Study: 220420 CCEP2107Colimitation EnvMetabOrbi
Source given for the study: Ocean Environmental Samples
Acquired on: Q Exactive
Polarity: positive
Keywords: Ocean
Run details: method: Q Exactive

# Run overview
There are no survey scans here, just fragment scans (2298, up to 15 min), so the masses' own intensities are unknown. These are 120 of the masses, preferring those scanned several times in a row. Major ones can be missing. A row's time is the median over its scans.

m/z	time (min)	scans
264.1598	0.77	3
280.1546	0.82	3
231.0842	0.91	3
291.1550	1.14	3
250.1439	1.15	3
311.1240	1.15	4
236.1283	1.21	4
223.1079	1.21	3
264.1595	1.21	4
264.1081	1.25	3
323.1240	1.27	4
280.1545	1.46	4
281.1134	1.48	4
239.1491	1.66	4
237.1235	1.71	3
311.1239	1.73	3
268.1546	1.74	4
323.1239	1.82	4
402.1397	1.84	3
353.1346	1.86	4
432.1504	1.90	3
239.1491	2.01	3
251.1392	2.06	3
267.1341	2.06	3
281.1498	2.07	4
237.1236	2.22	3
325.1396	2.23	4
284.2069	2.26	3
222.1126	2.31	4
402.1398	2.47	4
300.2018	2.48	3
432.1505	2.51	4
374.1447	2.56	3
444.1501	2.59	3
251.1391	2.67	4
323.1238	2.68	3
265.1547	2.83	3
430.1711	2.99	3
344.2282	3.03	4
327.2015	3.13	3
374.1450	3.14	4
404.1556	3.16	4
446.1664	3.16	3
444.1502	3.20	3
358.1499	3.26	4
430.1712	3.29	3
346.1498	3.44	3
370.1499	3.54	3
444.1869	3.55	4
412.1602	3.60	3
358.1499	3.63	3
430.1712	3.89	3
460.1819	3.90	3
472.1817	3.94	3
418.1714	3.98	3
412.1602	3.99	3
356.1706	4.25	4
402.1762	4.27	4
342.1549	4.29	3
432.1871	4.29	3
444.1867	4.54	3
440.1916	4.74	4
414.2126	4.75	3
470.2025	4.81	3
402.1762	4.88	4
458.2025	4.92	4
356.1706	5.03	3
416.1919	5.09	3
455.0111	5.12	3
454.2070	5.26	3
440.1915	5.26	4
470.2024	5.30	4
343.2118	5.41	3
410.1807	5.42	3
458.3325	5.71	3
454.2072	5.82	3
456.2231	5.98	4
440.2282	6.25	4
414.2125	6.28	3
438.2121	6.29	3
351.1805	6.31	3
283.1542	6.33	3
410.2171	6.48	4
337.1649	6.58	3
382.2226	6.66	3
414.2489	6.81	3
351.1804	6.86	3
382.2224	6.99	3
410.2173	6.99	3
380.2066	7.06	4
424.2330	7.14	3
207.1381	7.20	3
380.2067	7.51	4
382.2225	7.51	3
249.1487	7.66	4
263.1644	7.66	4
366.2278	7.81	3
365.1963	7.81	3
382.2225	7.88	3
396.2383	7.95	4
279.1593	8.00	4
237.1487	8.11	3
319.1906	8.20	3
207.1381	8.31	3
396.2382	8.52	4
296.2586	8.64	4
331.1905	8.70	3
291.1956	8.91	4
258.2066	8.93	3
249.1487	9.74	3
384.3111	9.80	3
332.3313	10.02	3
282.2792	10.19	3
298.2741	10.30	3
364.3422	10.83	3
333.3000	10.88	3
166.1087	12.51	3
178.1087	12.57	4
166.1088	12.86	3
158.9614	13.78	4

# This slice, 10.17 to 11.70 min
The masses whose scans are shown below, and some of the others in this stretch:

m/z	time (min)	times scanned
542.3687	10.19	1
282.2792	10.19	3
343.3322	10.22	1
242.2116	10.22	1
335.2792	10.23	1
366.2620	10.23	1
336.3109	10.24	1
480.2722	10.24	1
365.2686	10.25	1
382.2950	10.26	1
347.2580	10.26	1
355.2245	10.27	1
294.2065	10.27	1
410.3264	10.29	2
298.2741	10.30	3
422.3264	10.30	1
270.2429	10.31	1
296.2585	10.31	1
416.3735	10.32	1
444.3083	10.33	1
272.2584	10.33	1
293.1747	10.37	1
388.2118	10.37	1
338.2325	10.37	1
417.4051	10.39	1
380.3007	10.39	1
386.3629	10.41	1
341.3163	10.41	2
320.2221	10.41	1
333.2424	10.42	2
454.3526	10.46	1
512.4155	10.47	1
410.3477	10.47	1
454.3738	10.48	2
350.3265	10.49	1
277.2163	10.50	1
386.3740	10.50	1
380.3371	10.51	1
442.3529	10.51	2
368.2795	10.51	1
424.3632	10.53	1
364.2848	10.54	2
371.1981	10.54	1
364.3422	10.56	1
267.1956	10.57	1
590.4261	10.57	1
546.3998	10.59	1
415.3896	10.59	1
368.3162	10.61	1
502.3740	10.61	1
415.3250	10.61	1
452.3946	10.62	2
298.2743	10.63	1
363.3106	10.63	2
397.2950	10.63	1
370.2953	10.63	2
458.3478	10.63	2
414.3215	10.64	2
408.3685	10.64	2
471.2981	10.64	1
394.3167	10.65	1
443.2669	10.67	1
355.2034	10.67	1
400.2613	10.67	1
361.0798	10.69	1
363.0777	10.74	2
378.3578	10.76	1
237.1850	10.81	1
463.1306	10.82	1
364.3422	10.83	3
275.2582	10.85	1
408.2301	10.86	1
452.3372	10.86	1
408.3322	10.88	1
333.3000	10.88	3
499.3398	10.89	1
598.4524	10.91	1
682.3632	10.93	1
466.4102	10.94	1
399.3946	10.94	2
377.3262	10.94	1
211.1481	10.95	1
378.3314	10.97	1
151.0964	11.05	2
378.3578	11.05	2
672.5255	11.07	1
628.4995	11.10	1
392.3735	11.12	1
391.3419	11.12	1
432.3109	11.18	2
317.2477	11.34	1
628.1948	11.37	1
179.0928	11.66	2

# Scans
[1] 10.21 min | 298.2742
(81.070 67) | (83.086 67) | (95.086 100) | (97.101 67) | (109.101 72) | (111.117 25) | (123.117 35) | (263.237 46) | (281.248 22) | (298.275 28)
The ion is C18H36NO2+. (p = 1.00). Likely class: Fatty Acyls.
Peak formulas, by exact mass:
- 298.275: C18H36NO2+ precursor
- 281.248: C18H33O2+
- 263.237: C18H31O+
- 123.117: C9H15+
- 111.117: C8H15+
- 109.101: C8H13+
- 97.101: C7H13+
- 95.086: C7H11+
- 83.086: C6H11+
- 81.070: C6H9+

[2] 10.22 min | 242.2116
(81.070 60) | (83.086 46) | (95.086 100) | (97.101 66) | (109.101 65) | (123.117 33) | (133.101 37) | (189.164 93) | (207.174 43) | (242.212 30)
The ion is C14H28NO2+. (p = 1.00).
Peak formulas, by exact mass:
- 242.212: C14H28NO2+ precursor
- 207.174: C14H23O+
- 189.164: C14H21+
- 123.117: C9H15+
- 109.101: C8H13+
- 97.101: C7H13+
- 95.086: C7H11+
- 83.086: C6H11+
- 81.070: C6H9+

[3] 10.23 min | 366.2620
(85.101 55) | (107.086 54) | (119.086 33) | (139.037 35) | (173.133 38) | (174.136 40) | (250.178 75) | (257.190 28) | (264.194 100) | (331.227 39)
The ion is C19H37NNaO4+. This ion alone may not settle the call. (p = 0.91).
Peak formulas, by exact mass:
- 264.194: C14H27NNaO2+
- 257.190: C18H25O+
- 250.178: C13H25NNaO2+
- 173.133: C13H17+
- 139.037: C5H8NaO3+
- 119.086: C9H11+
- 107.086: C8H11+
- 85.101: C6H13+

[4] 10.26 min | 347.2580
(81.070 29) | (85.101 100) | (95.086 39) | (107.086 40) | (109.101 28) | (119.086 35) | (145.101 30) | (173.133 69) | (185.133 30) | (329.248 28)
The ion is C22H35O3+. (p = 1.00).
Peak formulas, by exact mass:
- 329.248: C22H33O2+
- 185.133: C14H17+
- 173.133: C13H17+
- 119.086: C9H11+
- 109.101: C8H13+
- 107.086: C8H11+
- 95.086: C7H11+
- 85.101: C6H13+
- 81.070: C6H9+

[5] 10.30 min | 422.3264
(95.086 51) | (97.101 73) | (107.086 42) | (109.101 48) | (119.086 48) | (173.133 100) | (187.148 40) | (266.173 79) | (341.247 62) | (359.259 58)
The ion is C25H44NO4+. (p = 0.99).
Peak formulas, by exact mass:
- 359.259: C23H35O3+
- 341.247: C23H33O2+
- 187.148: C14H19+
- 173.133: C13H17+
- 119.086: C9H11+
- 109.101: C8H13+
- 107.086: C8H11+
- 97.101: C7H13+
- 95.086: C7H11+

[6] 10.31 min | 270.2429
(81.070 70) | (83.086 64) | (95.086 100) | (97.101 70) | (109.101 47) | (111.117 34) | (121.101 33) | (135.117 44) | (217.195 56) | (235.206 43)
The ion is C16H32NO2+. (p = 0.99).
Peak formulas, by exact mass:
- 235.206: C16H27O+
- 217.195: C16H25+
- 135.117: C10H15+
- 111.117: C8H15+
- 109.101: C8H13+
- 97.101: C7H13+
- 95.086: C7H11+
- 83.086: C6H11+
- 81.070: C6H9+

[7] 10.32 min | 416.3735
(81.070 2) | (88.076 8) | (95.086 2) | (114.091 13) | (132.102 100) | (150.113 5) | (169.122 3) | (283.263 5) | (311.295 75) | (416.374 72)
The ion is C24H50NO4+. (p = 1.00). Likely class: Fatty Acyls.
Peak formulas, by exact mass:
- 416.374: C24H50NO4+ precursor
- 311.295: C20H39O2+
- 283.263: C18H35O2+
- 150.113: C6H16NO3+
- 132.102: C6H14NO2+
- 114.091: C6H12NO+
- 88.076: C4H10NO+

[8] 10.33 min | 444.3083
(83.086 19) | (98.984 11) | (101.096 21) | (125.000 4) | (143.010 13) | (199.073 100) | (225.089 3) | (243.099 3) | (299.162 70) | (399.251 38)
The ion is C25H43NNaO4+. This ion alone may not settle the call. (p = 0.97).
Peak formulas, by exact mass:
- 399.251: C23H36NaO4+
- 299.162: C17H24NaO3+
- 199.073: C11H12NaO2+
- 143.010: C7H4NaO2+
- 101.096: C6H13O+
- 83.086: C6H11+

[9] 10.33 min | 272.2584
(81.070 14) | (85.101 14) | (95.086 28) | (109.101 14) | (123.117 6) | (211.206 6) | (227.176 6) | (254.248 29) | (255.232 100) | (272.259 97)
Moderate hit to Myristoyl Ethanolamide, CCCCCCCCCCCCCC(=O)NCCO; C16H33NO2 as [M+H]+. The formula is firmer than the structure. Chain isomers are possible. Class: Organic nitrogen compounds > Organonitrogen compounds.
Peak formulas, by exact mass:
- 272.259: C16H34NO2+ precursor
- 255.232: C16H31O2+
- 254.248: C16H32NO+
- 211.206: C14H27O+
- 123.117: C9H15+
- 109.101: C8H13+
- 95.086: C7H11+
- 85.101: C6H13+
- 81.070: C6H9+

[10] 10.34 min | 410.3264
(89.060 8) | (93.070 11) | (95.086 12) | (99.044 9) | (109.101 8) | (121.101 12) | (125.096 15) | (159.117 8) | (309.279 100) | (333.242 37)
The ion is C24H44NO4+. (p = 0.96).
Peak formulas, by exact mass:
- 333.242: C21H33O3+
- 309.279: C20H37O2+
- 159.117: C12H15+
- 125.096: C8H13O+
- 109.101: C8H13+
- 99.044: C5H7O2+
- 95.086: C7H11+
- 93.070: C7H9+

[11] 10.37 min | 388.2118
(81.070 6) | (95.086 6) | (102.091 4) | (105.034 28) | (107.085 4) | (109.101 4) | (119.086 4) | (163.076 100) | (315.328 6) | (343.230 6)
The ion is C22H30NO5+. (p = 0.98).
Peak formulas, by exact mass:
- 163.076: C10H11O2+
- 105.034: C7H5O+
- 95.086: C7H11+
- 81.070: C6H9+

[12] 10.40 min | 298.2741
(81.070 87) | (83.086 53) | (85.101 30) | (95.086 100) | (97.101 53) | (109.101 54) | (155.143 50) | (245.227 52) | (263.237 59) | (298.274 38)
The ion is C18H36NO2+. (p = 1.00). Likely class: Fatty Acyls.
Peak formulas, by exact mass:
- 298.274: C18H36NO2+ precursor
- 263.237: C18H31O+
- 245.227: C18H29+
- 155.143: C10H19O+
- 109.101: C8H13+
- 97.101: C7H13+
- 95.086: C7H11+
- 85.101: C6H13+
- 83.086: C6H11+
- 81.070: C6H9+

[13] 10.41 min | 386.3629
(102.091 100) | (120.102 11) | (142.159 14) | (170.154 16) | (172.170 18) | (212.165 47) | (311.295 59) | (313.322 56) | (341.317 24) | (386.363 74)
The ion is C23H48NO3+. (p = 0.97). Likely class: Fatty Acyls.
Chance of each structure for C23H47NO3 [M+H]+:
- 2-[2-hydroxyethyl(methyl)amino]ethyl octadecanoate, CCCCCCCCCCCCCCCCCC(=O)OCCN(C)CCO 0.11
- something else 0.89
Peak formulas, by exact mass:
- 386.363: C23H48NO3+ precursor
- 311.295: C20H39O2+
- 212.165: C12H22NO2+
- 172.170: C10H22NO+
- 170.154: C10H20NO+
- 142.159: C9H20N+
- 120.102: C5H14NO2+
- 102.091: C5H12NO+

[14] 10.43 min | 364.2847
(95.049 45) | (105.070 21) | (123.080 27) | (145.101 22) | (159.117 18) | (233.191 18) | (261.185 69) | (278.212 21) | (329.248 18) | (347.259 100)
The ion is C22H38NO3+. (p = 0.96).
Peak formulas, by exact mass:
- 347.259: C22H35O3+
- 329.248: C22H33O2+
- 278.212: C17H28NO2+
- 261.185: C17H25O2+
- 233.191: C16H25O+
- 159.117: C12H15+
- 123.080: C8H11O+
- 105.070: C8H9+
- 95.049: C6H7O+

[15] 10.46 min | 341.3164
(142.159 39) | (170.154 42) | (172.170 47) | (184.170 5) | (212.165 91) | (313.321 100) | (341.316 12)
The ion is C20H41N2O2+. (p = 1.00).
Peak formulas, by exact mass:
- 341.316: C20H41N2O2+ precursor
- 313.321: C19H41N2O+
- 212.165: C12H22NO2+
- 184.170: C11H22NO+
- 172.170: C10H22NO+
- 170.154: C10H20NO+
- 142.159: C9H20N+

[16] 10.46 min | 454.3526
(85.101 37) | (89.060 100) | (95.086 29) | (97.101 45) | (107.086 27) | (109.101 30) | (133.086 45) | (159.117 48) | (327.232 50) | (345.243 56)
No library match. No confident formula. By mass alone: 159.117 C12H15+, 109.101 C8H13+, 107.086 C8H11+, 97.101 C7H13+, 95.086 C7H11+, 89.060 C4H9O2+, 85.101 C6H13+.

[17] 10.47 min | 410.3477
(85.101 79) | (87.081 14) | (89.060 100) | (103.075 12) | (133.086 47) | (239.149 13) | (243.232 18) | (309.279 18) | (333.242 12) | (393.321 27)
C21H48NO6+; most likely C21H44O6 as [M+NH4]+. No structure assigned. (p = 0.95). Likely class: Organooxygen compounds.
Peak formulas, by exact mass:
- 393.321: C21H45O6+
- 309.279: C20H37O2+
- 239.149: C10H23O6+
- 103.075: C5H11O2+
- 87.081: C5H11O+
- 85.101: C6H13+

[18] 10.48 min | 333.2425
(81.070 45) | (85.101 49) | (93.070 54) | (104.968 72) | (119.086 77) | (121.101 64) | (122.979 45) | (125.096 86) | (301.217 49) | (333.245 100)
The ion is C21H33O3+. (p = 1.00).
Peak formulas, by exact mass:
- 333.245: C21H33O3+ precursor
- 301.217: C20H29O2+
- 125.096: C8H13O+
- 119.086: C9H11+
- 93.070: C7H9+
- 85.101: C6H13+
- 81.070: C6H9+

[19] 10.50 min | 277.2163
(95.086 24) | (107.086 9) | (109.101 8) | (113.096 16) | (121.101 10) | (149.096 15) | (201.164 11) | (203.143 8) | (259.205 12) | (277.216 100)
The ion is C18H29O2+. (p = 1.00).
Peak formulas, by exact mass:
- 277.216: C18H29O2+ precursor
- 259.205: C18H27O+
- 203.143: C14H19O+
- 201.164: C15H21+
- 149.096: C10H13O+
- 113.096: C7H13O+
- 109.101: C8H13+
- 107.086: C8H11+
- 95.086: C7H11+

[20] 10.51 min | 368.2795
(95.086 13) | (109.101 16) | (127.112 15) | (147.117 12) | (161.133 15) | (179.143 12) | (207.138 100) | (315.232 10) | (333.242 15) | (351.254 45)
C21H38NO4+; most likely C21H34O4 as [M+NH4]+. No structure assigned. (p = 0.98).
Chance of each structure for C21H34O4 [M+NH4]+:
- 7-[2-oxo-5-(3-oxonon-1-enyl)cyclopentyl]heptanoic acid, CCCCCCC(=O)C=CC1CCC(=O)C1CCCCCCC(=O)O 0.06
- Pregnanetriolone, CC(O)C1(O)CCC2C3CCC4CC(O)CCC4(C)C3C(=O)CC21C 0.04
- something else 0.90
Peak formulas, by exact mass:
- 351.254: C21H35O4+
- 333.242: C21H33O3+
- 315.232: C21H31O2+
- 207.138: C13H19O2+
- 179.143: C12H19O+
- 161.133: C12H17+
- 147.117: C11H15+
- 127.112: C8H15O+
- 109.101: C8H13+
- 95.086: C7H11+

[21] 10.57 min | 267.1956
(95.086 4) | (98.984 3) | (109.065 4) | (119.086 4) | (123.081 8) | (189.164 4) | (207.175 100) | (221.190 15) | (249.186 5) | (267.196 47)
The ion is C16H27O3+. (p = 1.00).
Peak formulas, by exact mass:
- 267.196: C16H27O3+ precursor
- 249.186: C16H25O2+
- 221.190: C15H25O+
- 207.175: C14H23O+
- 123.081: C8H11O+
- 95.086: C7H11+

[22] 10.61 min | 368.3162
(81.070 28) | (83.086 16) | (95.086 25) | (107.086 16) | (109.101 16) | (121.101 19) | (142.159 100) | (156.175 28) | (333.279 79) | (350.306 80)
The ion is C22H42NO3+. (p = 0.97).
Peak formulas, by exact mass:
- 350.306: C22H40NO2+
- 333.279: C22H37O2+
- 156.175: C10H22N+
- 142.159: C9H20N+
- 109.101: C8H13+
- 107.086: C8H11+
- 95.086: C7H11+
- 83.086: C6H11+
- 81.070: C6H9+

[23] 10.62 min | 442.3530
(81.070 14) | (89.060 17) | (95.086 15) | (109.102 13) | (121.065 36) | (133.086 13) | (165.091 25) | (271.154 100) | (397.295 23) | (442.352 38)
The ion is C25H48NO5+. (p = 0.99).
Peak formulas, by exact mass:
- 442.352: C25H48NO5+ precursor
- 397.295: C23H41O5+
- 271.154: C14H23O5+
- 165.091: C10H13O2+
- 121.065: C8H9O+
- 109.102: C8H13+
- 95.086: C7H11+
- 81.070: C6H9+

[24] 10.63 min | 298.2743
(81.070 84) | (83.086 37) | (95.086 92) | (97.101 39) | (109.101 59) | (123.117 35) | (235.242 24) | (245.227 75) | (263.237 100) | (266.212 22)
The ion is C18H36NO2+. (p = 1.00). Likely class: Fatty Acyls.
Peak formulas, by exact mass:
- 263.237: C18H31O+
- 245.227: C18H29+
- 235.242: C17H31+
- 123.117: C9H15+
- 109.101: C8H13+
- 97.101: C7H13+
- 95.086: C7H11+
- 83.086: C6H11+
- 81.070: C6H9+

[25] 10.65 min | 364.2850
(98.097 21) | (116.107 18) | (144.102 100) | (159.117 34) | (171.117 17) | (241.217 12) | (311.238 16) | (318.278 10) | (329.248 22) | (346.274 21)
The ion is C22H38NO3+. (p = 0.99).
Peak formulas, by exact mass:
- 346.274: C22H36NO2+
- 329.248: C22H33O2+
- 311.238: C22H31O+
- 241.217: C15H29O2+
- 171.117: C13H15+
- 159.117: C12H15+
- 144.102: C7H14NO2+
- 116.107: C6H14NO+
- 98.097: C6H12N+

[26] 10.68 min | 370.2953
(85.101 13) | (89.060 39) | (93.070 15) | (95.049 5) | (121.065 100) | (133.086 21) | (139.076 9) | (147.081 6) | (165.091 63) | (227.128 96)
C21H40NO4+; most likely C21H36O4 as [M+NH4]+. No structure assigned. (p = 0.99). Likely class: Phenol ethers.
Chance of each structure for C21H36O4 [M+NH4]+:
- CCCCCCC(C)(C)c1ccc(OCCOCCOCCO)cc1 0.29
- something else 0.71
Peak formulas, by exact mass:
- 227.128: C12H19O4+
- 165.091: C10H13O2+
- 147.081: C10H11O+
- 139.076: C8H11O2+
- 121.065: C8H9O+
- 95.049: C6H7O+
- 93.070: C7H9+
- 85.101: C6H13+

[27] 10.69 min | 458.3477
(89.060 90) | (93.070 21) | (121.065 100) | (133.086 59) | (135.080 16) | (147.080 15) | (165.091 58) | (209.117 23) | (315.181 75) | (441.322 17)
The ion is C25H48NO6+. (p = 1.00). Likely class: Benzene and substituted derivatives.
Peak formulas, by exact mass:
- 441.322: C25H45O6+
- 315.181: C16H27O6+
- 209.117: C12H17O3+
- 165.091: C10H13O2+
- 147.080: C10H11O+
- 121.065: C8H9O+
- 93.070: C7H9+

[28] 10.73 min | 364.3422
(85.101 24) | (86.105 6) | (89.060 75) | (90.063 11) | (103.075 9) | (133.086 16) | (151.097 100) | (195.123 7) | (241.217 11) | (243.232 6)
C20H46NO4+; most likely C20H42O4 as [M+NH4]+. No structure assigned. (p = 0.92). Likely class: Organooxygen compounds.
Chance of each structure for C20H42O4 [M+NH4]+:
- 2-[2-(2-tetradecoxyethoxy)ethoxy]ethanol, CCCCCCCCCCCCCCOCCOCCOCCO 0.59
- something else 0.41
Peak formulas, by exact mass:
- 151.097: C6H15O4+
- 103.075: C5H11O2+
- 85.101: C6H13+

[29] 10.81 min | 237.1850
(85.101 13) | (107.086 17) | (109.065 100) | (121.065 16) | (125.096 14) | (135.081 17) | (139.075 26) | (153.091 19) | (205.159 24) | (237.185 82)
The ion is C15H25O2+. (p = 1.00).
Peak formulas, by exact mass:
- 237.185: C15H25O2+ precursor
- 205.159: C14H21O+
- 153.091: C9H13O2+
- 139.075: C8H11O2+
- 125.096: C8H13O+
- 121.065: C8H9O+
- 109.065: C7H9O+
- 107.086: C8H11+
- 85.101: C6H13+

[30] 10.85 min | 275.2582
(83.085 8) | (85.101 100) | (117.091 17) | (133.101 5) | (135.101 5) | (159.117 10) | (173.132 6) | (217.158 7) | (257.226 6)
C16H35O3+; most likely C16H34O3 as [M+H]+. No structure assigned. (p = 0.95). Likely class: Organooxygen compounds.
Peak formulas, by exact mass:
- 135.101: C6H15O3+
- 117.091: C6H13O2+
- 85.101: C6H13+
- 83.085: C6H11+

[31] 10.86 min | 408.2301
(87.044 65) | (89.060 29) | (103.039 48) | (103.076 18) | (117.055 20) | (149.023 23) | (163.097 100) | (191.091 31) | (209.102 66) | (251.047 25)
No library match. No confident formula. By mass alone: 163.097 C7H15O4+, 117.055 C5H9O3+, 103.076 C5H11O2+, 103.039 C4H7O3+, 89.060 C4H9O2+, 87.044 C4H7O2+.

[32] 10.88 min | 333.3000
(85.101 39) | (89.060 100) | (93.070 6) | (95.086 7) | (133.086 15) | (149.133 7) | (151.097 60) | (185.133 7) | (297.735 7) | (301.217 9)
C19H41O4+; most likely C19H40O4 as [M+H]+. No structure assigned. (p = 0.96). Likely class: Organooxygen compounds.
Chance of each structure for C19H40O4 [M+H]+:
- 2-[2-(2-tridecoxyethoxy)ethoxy]ethanol, CCCCCCCCCCCCCOCCOCCOCCO 0.51
- something else 0.49
Peak formulas, by exact mass:
- 151.097: C6H15O4+
- 149.133: C11H17+
- 95.086: C7H11+
- 93.070: C7H9+
- 85.101: C6H13+

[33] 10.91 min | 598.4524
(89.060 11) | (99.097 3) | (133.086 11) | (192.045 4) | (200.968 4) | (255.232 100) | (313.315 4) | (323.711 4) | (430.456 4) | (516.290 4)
[M+NH4]+ of C30H60O10; probably CCCCCCCCCCCCCC(=O)OCCOCCOCCOCCOCCOCCOCCOCCO or a near isomer. (p = 0.71). Likely class: Fatty Acyls.
Peak formulas, by exact mass:
- 255.232: C16H31O2+
- 89.060: C4H9O2+

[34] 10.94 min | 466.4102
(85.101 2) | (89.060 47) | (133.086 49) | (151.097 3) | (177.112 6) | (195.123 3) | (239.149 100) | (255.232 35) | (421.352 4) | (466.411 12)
C25H56NO6+; most likely C25H52O6 as [M+NH4]+. No structure assigned. (p = 0.96). Likely class: Organooxygen compounds.
Chance of each structure for C25H52O6 [M+NH4]+:
- CCCCCCCCCCCCCCCOCCOCCOCCOCCOCCO 0.44
- something else 0.56
Peak formulas, by exact mass:
- 466.411: C25H56NO6+ precursor
- 421.352: C23H49O6+
- 255.232: C16H31O2+
- 239.149: C10H23O6+

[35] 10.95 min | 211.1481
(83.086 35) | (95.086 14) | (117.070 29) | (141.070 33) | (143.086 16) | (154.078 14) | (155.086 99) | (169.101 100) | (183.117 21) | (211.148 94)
The ion is C16H19+. (p = 0.99).
Peak formulas, by exact mass:
- 211.148: C16H19+ precursor
- 183.117: C14H15+
- 169.101: C13H13+
- 155.086: C12H11+
- 154.078: C12H10+•
- 143.086: C11H11+
- 141.070: C11H9+
- 117.070: C9H9+
- 95.086: C7H11+
- 83.086: C6H11+

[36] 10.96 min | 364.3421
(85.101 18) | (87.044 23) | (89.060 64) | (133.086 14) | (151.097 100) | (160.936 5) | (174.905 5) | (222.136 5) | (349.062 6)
C20H46NO4+; most likely C20H42O4 as [M+NH4]+. No structure assigned. (p = 0.94). Likely class: Organooxygen compounds.
Chance of each structure for C20H42O4 [M+NH4]+:
- 2-[2-(2-tetradecoxyethoxy)ethoxy]ethanol, CCCCCCCCCCCCCCOCCOCCOCCO 0.59
- something else 0.41
Peak formulas, by exact mass:
- 151.097: C6H15O4+
- 87.044: C4H7O2+
- 85.101: C6H13+

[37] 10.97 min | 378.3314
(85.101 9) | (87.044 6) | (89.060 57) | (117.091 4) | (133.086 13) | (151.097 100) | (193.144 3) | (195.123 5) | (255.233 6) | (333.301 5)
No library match. No confident formula. By mass alone: 151.097 C6H15O4+, 89.060 C4H9O2+, 87.044 C4H7O2+, 85.101 C6H13+.

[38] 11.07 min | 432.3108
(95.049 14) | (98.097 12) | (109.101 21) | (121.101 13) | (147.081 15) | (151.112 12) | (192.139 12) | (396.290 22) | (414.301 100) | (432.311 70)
The ion is C26H42NO4+. (p = 1.00).
Peak formulas, by exact mass:
- 432.311: C26H42NO4+ precursor
- 414.301: C26H40NO3+
- 396.290: C26H38NO2+
- 192.139: C12H18NO+
- 151.112: C10H15O+
- 147.081: C10H11O+
- 109.101: C8H13+
- 98.097: C6H12N+
- 95.049: C6H7O+

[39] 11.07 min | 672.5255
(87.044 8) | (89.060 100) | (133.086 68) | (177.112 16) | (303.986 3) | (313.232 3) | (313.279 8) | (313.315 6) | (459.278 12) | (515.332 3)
C34H74NO11+; most likely C34H70O11 as [M+NH4]+. No structure assigned. (p = 0.91). Likely class: Organooxygen compounds.
Chance of each structure for C34H70O11 [M+NH4]+:
- CCCCCCCCCCCCCCOCCOCCOCCOCCOCCOCCOCCOCCOCCOCCO 0.28
- CCCCCCCCCCCCC(C)OCCOCCOCCOCCOCCOCCOCCOCCOCCOCCO (in silico) 0.05
- something else 0.67
Peak formulas, by exact mass:
- 177.112: C8H17O4+
- 89.060: C4H9O2+
- 87.044: C4H7O2+

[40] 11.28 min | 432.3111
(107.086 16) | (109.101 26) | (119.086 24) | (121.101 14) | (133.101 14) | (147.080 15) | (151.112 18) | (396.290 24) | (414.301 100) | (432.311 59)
The ion is C26H42NO4+. (p = 1.00).
Peak formulas, by exact mass:
- 432.311: C26H42NO4+ precursor
- 414.301: C26H40NO3+
- 396.290: C26H38NO2+
- 151.112: C10H15O+
- 147.080: C10H11O+
- 119.086: C9H11+
- 109.101: C8H13+
- 107.086: C8H11+

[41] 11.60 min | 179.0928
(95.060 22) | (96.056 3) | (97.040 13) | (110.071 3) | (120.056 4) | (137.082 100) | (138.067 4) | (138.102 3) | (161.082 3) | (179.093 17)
The ion is C8H11N4O+. (p = 0.96).
Peak formulas, by exact mass:
- 179.093: C8H11N4O+ precursor
- 137.082: C6H9N4+
- 97.040: C4H5N2O+
- 95.060: C5H7N2+

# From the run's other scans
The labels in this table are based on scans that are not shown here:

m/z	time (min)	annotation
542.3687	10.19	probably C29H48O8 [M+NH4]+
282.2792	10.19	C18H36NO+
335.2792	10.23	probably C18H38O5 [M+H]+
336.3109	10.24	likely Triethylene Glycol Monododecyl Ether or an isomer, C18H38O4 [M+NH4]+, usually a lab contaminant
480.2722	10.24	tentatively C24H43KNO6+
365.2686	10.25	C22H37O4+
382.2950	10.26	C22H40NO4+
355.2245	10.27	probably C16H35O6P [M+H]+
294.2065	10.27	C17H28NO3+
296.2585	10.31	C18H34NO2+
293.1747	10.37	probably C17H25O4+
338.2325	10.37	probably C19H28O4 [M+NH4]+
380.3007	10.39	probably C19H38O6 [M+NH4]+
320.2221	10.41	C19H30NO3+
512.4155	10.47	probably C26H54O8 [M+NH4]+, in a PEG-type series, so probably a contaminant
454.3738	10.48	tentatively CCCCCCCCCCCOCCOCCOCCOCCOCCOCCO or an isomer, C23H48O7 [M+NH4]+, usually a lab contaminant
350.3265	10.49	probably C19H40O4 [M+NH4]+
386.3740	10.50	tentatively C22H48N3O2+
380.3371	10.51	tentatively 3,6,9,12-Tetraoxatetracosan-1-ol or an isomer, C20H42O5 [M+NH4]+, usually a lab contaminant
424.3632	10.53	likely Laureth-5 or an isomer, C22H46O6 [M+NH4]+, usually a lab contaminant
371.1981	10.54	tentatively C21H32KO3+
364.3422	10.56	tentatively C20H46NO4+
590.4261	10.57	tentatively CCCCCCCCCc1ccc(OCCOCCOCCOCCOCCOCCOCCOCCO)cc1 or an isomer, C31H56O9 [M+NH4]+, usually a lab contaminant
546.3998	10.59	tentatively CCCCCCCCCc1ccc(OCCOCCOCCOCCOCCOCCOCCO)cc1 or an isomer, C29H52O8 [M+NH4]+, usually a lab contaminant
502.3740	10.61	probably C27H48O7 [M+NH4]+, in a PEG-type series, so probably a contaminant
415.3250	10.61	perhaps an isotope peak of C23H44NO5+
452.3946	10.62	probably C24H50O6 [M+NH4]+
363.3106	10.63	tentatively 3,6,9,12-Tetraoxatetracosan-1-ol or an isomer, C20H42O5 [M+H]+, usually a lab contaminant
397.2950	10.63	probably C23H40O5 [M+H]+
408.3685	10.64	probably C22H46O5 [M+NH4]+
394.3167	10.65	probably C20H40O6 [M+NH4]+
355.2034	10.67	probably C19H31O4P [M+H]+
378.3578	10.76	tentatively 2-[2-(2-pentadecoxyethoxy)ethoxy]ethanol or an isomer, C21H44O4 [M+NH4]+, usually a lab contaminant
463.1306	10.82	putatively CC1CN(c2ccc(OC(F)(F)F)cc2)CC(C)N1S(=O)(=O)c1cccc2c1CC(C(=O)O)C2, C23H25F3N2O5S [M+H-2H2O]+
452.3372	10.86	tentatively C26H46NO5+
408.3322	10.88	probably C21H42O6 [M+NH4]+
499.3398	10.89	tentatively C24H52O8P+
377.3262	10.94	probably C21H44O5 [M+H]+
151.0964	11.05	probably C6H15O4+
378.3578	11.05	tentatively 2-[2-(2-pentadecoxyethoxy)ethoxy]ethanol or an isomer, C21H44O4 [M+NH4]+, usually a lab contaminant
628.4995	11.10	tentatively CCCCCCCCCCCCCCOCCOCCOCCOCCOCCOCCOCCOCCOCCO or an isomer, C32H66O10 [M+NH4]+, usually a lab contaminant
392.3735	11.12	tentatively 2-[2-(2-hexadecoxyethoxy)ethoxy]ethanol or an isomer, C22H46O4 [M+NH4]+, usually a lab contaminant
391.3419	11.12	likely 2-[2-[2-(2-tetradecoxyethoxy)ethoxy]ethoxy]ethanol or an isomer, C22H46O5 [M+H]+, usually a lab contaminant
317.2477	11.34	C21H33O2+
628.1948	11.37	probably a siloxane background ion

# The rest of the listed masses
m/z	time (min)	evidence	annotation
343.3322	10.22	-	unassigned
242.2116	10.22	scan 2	C14H28NO2+
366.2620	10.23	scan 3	probably C19H37NNaO4+
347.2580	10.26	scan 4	C22H35O3+
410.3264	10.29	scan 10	C24H44NO4+
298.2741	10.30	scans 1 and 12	C18H36NO2+
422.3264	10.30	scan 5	C25H44NO4+
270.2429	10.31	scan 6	C16H32NO2+
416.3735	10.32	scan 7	C24H50NO4+
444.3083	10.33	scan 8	probably C25H43NNaO4+
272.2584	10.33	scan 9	tentatively Myristoyl Ethanolamide or an isomer, C16H33NO2 [M+H]+
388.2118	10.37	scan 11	C22H30NO5+
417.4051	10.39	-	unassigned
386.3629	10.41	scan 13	C23H48NO3+
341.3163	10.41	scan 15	C20H41N2O2+
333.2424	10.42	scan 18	C21H33O3+
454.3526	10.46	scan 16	unassigned
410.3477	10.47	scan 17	probably C21H44O6 [M+NH4]+
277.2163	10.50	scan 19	C18H29O2+
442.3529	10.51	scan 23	C25H48NO5+
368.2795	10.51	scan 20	probably C21H34O4 [M+NH4]+
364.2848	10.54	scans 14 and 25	C22H38NO3+
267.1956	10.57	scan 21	C16H27O3+
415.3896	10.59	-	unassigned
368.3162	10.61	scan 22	C22H42NO3+
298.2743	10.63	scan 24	C18H36NO2+
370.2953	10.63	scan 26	probably C21H36O4 [M+NH4]+, in a PEG-type series, so probably a contaminant
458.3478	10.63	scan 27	C25H48NO6+, in a PEG-type series, so probably a contaminant
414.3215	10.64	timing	probably [M+NH4]+ of the molecule that gives 397.2950 (C23H40O5)
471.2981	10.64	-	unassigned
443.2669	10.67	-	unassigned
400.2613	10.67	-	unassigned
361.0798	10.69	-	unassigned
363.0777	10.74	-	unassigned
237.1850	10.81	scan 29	C15H25O2+
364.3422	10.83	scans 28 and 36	probably C20H42O4 [M+NH4]+
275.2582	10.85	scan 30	probably C16H34O3 [M+H]+
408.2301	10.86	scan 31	unassigned
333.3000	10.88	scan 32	probably C19H40O4 [M+H]+
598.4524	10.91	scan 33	likely CCCCCCCCCCCCCC(=O)OCCOCCOCCOCCOCCOCCOCCOCCO or an isomer, C30H60O10 [M+NH4]+, usually a lab contaminant
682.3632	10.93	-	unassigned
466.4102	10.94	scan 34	probably C25H52O6 [M+NH4]+
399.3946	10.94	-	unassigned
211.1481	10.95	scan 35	C16H19+
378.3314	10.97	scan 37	unassigned
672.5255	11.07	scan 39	probably C34H70O11 [M+NH4]+
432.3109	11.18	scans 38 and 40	C26H42NO4+
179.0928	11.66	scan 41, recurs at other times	C8H11N4O+ (perhaps background, or a peak's tail)

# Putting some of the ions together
- At 10.63 min, 2 masses probably come from one molecule, C23H40O5: 397.2950 [M+H]+ and 414.3215 [M+NH4]+.